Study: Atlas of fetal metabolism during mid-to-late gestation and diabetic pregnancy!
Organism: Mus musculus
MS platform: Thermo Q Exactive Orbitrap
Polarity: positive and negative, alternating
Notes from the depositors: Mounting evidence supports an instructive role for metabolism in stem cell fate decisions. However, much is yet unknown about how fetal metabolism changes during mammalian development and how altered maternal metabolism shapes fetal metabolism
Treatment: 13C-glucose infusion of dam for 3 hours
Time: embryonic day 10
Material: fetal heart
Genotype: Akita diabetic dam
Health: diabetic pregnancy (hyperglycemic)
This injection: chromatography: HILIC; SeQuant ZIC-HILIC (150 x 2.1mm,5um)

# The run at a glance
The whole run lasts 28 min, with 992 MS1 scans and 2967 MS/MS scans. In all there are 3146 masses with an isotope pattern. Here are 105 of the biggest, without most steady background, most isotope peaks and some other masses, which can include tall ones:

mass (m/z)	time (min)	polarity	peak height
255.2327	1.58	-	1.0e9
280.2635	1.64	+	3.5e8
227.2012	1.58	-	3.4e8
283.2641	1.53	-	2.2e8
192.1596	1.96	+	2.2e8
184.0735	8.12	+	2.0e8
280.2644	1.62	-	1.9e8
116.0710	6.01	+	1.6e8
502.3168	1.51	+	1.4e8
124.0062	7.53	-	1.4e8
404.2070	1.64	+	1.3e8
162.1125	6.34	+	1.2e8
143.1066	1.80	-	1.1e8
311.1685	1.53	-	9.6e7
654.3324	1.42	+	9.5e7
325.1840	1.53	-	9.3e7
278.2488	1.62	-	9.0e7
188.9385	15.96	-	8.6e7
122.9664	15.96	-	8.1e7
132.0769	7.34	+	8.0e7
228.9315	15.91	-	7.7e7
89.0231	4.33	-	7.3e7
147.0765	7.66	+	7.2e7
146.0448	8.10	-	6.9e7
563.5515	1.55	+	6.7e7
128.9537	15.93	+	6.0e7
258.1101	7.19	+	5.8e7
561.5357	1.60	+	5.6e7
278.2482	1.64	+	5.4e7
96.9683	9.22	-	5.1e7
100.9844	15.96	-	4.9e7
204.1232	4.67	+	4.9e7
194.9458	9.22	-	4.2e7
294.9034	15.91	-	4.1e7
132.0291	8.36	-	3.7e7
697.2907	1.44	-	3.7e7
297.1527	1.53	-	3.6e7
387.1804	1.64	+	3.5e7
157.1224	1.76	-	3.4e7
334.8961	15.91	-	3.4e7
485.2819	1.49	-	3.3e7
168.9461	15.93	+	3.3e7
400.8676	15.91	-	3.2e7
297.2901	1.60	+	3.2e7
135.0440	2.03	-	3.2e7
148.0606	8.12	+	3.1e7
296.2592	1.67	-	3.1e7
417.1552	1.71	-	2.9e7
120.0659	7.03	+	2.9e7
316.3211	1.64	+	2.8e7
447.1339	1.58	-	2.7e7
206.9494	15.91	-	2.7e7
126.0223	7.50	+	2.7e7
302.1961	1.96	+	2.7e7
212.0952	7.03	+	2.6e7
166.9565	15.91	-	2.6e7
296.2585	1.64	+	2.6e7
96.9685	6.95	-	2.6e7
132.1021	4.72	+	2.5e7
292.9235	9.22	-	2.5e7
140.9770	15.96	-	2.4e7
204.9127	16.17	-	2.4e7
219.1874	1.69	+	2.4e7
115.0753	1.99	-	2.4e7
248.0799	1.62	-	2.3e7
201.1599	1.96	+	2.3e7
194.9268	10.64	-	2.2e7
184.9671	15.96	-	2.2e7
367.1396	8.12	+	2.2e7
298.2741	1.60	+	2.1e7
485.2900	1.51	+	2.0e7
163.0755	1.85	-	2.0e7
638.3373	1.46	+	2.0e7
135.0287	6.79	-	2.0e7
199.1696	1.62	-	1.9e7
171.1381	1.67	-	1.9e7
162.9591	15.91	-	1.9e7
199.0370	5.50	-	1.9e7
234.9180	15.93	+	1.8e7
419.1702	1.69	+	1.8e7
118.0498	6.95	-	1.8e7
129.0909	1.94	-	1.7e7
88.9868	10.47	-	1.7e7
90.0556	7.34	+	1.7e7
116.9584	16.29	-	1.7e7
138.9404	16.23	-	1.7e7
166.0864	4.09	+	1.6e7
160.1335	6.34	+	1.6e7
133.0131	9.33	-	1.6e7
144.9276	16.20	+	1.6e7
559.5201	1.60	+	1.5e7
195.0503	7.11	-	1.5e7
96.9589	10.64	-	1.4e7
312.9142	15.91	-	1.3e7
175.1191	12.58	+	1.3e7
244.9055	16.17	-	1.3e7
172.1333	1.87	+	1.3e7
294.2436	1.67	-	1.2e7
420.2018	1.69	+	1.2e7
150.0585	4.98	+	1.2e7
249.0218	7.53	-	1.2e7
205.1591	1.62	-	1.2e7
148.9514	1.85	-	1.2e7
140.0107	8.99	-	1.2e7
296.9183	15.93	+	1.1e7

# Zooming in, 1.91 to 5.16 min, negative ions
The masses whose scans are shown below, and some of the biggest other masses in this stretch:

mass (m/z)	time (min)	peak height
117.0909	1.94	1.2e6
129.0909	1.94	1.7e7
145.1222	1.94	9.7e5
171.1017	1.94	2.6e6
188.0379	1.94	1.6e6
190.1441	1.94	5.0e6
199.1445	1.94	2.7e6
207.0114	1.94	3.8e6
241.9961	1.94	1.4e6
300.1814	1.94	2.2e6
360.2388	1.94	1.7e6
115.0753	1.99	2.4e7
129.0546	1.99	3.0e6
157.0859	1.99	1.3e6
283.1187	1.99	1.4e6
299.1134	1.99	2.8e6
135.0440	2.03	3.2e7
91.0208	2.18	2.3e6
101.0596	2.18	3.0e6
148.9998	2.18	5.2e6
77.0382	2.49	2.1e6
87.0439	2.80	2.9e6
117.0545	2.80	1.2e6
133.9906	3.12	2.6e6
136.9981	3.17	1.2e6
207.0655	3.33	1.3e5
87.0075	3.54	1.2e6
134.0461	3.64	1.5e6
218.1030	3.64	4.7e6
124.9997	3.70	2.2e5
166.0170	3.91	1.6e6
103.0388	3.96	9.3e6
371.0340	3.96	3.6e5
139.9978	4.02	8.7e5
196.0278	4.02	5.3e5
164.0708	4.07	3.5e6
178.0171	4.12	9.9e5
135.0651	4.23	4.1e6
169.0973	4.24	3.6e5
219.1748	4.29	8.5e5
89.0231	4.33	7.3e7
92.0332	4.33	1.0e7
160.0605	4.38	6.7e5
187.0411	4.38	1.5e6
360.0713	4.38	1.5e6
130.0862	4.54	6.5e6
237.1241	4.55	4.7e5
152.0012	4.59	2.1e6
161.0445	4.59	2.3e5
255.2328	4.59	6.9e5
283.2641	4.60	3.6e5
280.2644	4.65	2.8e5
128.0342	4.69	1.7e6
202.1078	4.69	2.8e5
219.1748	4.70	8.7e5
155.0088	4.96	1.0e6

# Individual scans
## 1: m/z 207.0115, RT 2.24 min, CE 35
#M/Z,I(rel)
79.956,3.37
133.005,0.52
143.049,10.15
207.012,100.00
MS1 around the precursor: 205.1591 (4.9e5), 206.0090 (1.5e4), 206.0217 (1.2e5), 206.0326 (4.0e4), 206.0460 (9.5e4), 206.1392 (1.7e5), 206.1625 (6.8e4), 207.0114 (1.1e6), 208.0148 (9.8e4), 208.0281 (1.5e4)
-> Ion formula probably C10H7O3S-.

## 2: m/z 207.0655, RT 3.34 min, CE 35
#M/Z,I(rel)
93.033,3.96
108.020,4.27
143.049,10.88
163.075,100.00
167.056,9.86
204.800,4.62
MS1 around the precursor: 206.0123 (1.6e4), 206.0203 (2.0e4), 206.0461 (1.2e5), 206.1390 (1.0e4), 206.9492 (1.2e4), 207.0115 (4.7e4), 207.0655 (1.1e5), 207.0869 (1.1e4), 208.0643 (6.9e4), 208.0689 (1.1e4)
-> Precursor loses CO2 to 163.075, CH2O2 + H2O to 143.049.

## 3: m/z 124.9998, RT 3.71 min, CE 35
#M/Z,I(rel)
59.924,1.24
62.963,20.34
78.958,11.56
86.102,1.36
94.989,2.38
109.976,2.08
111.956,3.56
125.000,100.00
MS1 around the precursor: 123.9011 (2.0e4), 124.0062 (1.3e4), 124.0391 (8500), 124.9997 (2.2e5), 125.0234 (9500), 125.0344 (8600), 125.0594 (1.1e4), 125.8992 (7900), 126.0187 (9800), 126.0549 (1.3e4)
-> Reads as inorganic or metal-containing ion.

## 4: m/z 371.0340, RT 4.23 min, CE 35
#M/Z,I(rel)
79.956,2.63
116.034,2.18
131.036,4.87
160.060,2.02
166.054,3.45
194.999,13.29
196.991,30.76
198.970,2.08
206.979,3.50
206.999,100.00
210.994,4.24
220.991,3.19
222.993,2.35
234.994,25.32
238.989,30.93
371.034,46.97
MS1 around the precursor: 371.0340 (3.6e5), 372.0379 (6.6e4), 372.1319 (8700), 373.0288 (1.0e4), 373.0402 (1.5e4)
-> C17H11N2O6S-; most likely C17H12N2O6S as [M-H]-. No structure assigned.

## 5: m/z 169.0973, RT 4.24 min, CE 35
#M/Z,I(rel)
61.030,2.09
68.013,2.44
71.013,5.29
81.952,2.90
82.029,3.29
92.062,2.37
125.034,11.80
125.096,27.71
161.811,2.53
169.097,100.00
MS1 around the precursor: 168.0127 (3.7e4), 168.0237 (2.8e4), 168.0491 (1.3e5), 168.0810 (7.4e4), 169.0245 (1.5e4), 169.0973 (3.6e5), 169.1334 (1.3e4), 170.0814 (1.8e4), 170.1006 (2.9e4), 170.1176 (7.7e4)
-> Ion formula probably C8H13N2O2-. The call may need more than this one scan.

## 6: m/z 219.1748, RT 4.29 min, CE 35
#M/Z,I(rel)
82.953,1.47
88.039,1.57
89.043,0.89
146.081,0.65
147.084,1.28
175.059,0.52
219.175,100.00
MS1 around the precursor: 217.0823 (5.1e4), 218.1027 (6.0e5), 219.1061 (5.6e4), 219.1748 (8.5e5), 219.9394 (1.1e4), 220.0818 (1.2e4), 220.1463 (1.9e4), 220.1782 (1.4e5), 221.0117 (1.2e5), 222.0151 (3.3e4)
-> Ion formula C15H23O-; adduct and structure open. A better scan would help confirm this.

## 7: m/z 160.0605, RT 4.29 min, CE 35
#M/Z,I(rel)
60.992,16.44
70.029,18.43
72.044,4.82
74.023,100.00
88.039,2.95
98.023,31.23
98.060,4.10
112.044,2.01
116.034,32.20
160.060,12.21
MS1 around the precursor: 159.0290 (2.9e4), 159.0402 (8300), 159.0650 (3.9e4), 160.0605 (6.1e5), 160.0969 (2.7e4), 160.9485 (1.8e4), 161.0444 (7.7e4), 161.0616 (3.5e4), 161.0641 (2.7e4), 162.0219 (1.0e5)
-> Likely N-acetyl-threonine, CC(=O)NC(C(=O)O)C(C)O (C6H11NO4, [M-H]-).

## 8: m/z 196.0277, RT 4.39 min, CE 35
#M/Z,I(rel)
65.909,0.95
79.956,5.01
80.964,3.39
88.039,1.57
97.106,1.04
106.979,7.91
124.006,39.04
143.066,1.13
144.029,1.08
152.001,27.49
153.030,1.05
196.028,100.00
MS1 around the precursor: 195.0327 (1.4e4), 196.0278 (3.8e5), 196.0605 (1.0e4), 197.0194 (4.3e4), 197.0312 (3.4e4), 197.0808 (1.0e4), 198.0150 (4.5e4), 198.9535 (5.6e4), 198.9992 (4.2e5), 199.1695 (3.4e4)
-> Ion formula C5H10NO5S-; adduct and structure open.

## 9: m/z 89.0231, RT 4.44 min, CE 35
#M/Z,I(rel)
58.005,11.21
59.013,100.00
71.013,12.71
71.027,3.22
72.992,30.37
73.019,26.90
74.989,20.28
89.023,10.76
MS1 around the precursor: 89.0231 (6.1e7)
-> Precursor loses H2O to 71.013, CH2O to 59.013.

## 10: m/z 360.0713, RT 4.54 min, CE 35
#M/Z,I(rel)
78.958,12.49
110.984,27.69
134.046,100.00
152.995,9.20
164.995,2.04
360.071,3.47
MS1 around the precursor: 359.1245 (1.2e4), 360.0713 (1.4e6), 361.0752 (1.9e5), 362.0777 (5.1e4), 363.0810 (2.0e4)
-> Likely COP(=O)(O)OCC1OC(n2cnc3c(N)ncnc32)C(O)C1O (C11H16N5O7P, [M-H]-). Likely class: Purine nucleotides.
Assigned peaks:
134.046 = C4H8NO4-
360.071 = precursor
Candidates for C11H16N5O7P [M-H]-, with the chance of each:
72% COP(=O)(O)OCC1OC(n2cnc3c(N)ncnc32)C(O)C1O
3% COP(=O)(O)OC1C(CO)OC(n2cnc3c(N)ncnc32)C1O
25% something else

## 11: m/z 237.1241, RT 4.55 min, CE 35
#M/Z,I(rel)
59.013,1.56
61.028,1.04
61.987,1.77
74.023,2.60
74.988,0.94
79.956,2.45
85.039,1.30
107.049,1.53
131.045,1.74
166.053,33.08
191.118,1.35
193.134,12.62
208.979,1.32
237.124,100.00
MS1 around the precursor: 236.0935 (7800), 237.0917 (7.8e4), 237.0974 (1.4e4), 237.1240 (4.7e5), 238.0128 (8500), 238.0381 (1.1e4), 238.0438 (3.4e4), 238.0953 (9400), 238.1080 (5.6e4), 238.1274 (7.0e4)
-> Ion formula probably C12H17N2O3-. A better scan would help confirm this.

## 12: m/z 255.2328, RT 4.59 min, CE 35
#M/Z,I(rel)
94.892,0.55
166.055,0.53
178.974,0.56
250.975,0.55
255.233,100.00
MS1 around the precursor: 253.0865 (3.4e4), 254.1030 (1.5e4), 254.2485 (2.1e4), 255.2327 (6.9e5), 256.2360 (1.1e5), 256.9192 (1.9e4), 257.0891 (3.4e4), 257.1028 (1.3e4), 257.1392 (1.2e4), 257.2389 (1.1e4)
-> Ion formula probably C16H31O2-.

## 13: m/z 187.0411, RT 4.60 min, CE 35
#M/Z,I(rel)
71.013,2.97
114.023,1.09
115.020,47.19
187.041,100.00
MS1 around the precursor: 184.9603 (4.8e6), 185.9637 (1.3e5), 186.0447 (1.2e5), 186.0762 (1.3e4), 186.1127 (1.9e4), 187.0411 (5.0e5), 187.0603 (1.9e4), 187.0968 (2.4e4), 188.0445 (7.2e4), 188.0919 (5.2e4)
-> Candidate ion formulas, none certain: C11H7O3- 0.45.

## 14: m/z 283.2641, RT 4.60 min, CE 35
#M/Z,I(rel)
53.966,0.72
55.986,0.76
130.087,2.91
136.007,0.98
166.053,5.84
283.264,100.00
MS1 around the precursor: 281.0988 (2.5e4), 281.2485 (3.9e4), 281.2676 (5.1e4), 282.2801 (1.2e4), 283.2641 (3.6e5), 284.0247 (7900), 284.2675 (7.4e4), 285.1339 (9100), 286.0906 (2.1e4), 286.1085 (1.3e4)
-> Ion formula C18H35O2-; adduct and structure open.

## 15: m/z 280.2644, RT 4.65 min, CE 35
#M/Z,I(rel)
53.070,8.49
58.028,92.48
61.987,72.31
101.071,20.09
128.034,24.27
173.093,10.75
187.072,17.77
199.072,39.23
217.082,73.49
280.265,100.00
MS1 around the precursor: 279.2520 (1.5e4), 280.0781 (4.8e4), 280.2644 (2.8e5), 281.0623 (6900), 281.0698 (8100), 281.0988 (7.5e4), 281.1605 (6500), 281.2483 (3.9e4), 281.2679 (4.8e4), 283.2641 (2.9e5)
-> Ion formula C18H34NO-; adduct and structure open. A better scan would help confirm this. Some main peaks are unassigned, so the spectrum may be mixed.

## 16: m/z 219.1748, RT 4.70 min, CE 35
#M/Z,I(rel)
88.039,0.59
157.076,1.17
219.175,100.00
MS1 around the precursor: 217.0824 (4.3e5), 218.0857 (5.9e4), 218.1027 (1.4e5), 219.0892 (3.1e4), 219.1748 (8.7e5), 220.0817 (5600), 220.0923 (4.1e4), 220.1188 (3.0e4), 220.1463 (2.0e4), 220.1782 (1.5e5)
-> Ion formula probably C15H23O-. A better scan would help confirm this.

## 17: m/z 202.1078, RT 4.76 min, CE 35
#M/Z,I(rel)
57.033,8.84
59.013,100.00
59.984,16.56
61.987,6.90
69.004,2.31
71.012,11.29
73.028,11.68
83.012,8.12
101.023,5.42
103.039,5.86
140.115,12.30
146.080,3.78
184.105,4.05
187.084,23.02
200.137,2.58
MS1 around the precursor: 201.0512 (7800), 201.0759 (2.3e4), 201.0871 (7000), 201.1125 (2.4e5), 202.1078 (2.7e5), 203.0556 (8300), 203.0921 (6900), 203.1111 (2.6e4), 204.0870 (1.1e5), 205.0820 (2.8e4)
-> C9H16NO4-; most likely C9H17NO4 as [M-H]-. No structure assigned.

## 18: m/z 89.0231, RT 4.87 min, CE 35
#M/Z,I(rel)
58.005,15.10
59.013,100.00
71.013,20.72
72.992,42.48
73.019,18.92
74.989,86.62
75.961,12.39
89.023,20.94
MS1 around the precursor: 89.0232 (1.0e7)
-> Precursor loses H2O to 71.013, CH2O to 59.013.

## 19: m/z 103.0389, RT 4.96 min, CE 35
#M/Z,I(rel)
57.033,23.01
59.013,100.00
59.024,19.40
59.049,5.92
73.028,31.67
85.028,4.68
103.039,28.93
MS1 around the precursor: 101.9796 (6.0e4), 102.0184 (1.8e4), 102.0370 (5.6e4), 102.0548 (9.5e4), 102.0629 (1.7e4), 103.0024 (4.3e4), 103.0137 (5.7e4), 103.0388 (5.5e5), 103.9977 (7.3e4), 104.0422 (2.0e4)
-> Precursor loses CH2O to 73.028, CH2O2 to 57.033.

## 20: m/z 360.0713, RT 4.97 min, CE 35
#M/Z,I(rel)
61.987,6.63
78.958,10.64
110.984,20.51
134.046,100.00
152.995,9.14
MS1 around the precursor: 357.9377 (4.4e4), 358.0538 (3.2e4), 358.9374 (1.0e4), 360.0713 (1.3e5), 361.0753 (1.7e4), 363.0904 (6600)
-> Likely COP(=O)(O)OCC1OC(n2cnc3c(N)ncnc32)C(O)C1O (C11H16N5O7P, [M-H]-). Likely class: Purine nucleotides.
Assigned peaks:
134.046 = C4H8NO4-
Candidates for C11H16N5O7P [M-H]-, with the chance of each:
72% COP(=O)(O)OCC1OC(n2cnc3c(N)ncnc32)C(O)C1O
3% COP(=O)(O)OC1C(CO)OC(n2cnc3c(N)ncnc32)C1O
25% something else

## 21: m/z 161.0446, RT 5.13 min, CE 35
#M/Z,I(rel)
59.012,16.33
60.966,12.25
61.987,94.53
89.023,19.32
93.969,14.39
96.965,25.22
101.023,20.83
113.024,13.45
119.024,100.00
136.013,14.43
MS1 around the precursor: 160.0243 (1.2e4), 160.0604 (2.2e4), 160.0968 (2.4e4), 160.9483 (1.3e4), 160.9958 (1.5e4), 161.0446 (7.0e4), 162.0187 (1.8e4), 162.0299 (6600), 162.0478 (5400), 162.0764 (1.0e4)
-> Ion formula probably C6H9O5-. A better scan would help confirm this. Some main peaks are unassigned, so the spectrum may be mixed.

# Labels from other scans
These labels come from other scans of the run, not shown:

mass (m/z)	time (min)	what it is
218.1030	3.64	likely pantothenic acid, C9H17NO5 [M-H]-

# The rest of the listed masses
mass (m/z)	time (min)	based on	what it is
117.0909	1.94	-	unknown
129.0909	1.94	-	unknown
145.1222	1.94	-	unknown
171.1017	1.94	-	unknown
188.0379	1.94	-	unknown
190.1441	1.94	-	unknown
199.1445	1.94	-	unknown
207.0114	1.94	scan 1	tentatively C10H7O3S-
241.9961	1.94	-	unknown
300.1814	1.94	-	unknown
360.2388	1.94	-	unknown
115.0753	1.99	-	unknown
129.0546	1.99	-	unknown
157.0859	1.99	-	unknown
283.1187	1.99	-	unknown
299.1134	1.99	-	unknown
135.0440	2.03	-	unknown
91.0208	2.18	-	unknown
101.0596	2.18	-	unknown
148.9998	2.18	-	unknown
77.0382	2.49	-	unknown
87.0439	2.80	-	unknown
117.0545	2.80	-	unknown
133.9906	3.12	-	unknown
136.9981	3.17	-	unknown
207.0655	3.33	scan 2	unknown
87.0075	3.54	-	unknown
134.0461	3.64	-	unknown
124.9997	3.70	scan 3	probably an inorganic or metal-containing ion
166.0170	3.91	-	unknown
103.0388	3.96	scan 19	unknown
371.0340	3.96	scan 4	probably C17H12N2O6S [M-H]-
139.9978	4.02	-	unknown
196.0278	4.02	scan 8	probably C5H10NO5S-
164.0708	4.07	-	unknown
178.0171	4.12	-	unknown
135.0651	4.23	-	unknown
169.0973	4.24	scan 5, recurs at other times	tentatively C8H13N2O2- (perhaps background, or a peak's tail)
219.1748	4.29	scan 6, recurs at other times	probably C15H23O- (perhaps background, or a peak's tail)
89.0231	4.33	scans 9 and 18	unknown
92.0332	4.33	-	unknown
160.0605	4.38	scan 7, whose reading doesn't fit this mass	unknown
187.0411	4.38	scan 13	unknown
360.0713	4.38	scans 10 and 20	likely COP(=O)(O)OCC1OC(n2cnc3c(N)ncnc32)C(O)C1O, C11H16N5O7P [M-H]-
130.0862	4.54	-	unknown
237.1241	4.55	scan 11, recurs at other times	tentatively C12H17N2O3- (perhaps background, or a peak's tail)
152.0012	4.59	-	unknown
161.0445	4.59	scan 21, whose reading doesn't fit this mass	unknown
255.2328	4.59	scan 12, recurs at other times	tentatively C16H31O2- (perhaps background, or a peak's tail)
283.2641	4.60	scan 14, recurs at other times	probably C18H35O2- (perhaps background, or a peak's tail)
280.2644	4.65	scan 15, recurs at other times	probably C18H34NO- (the spectrum may be mixed) (perhaps background, or a peak's tail)
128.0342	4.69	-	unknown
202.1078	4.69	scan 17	probably C9H17NO4 [M-H]-
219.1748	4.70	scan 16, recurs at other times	tentatively C15H23O- (perhaps background, or a peak's tail)
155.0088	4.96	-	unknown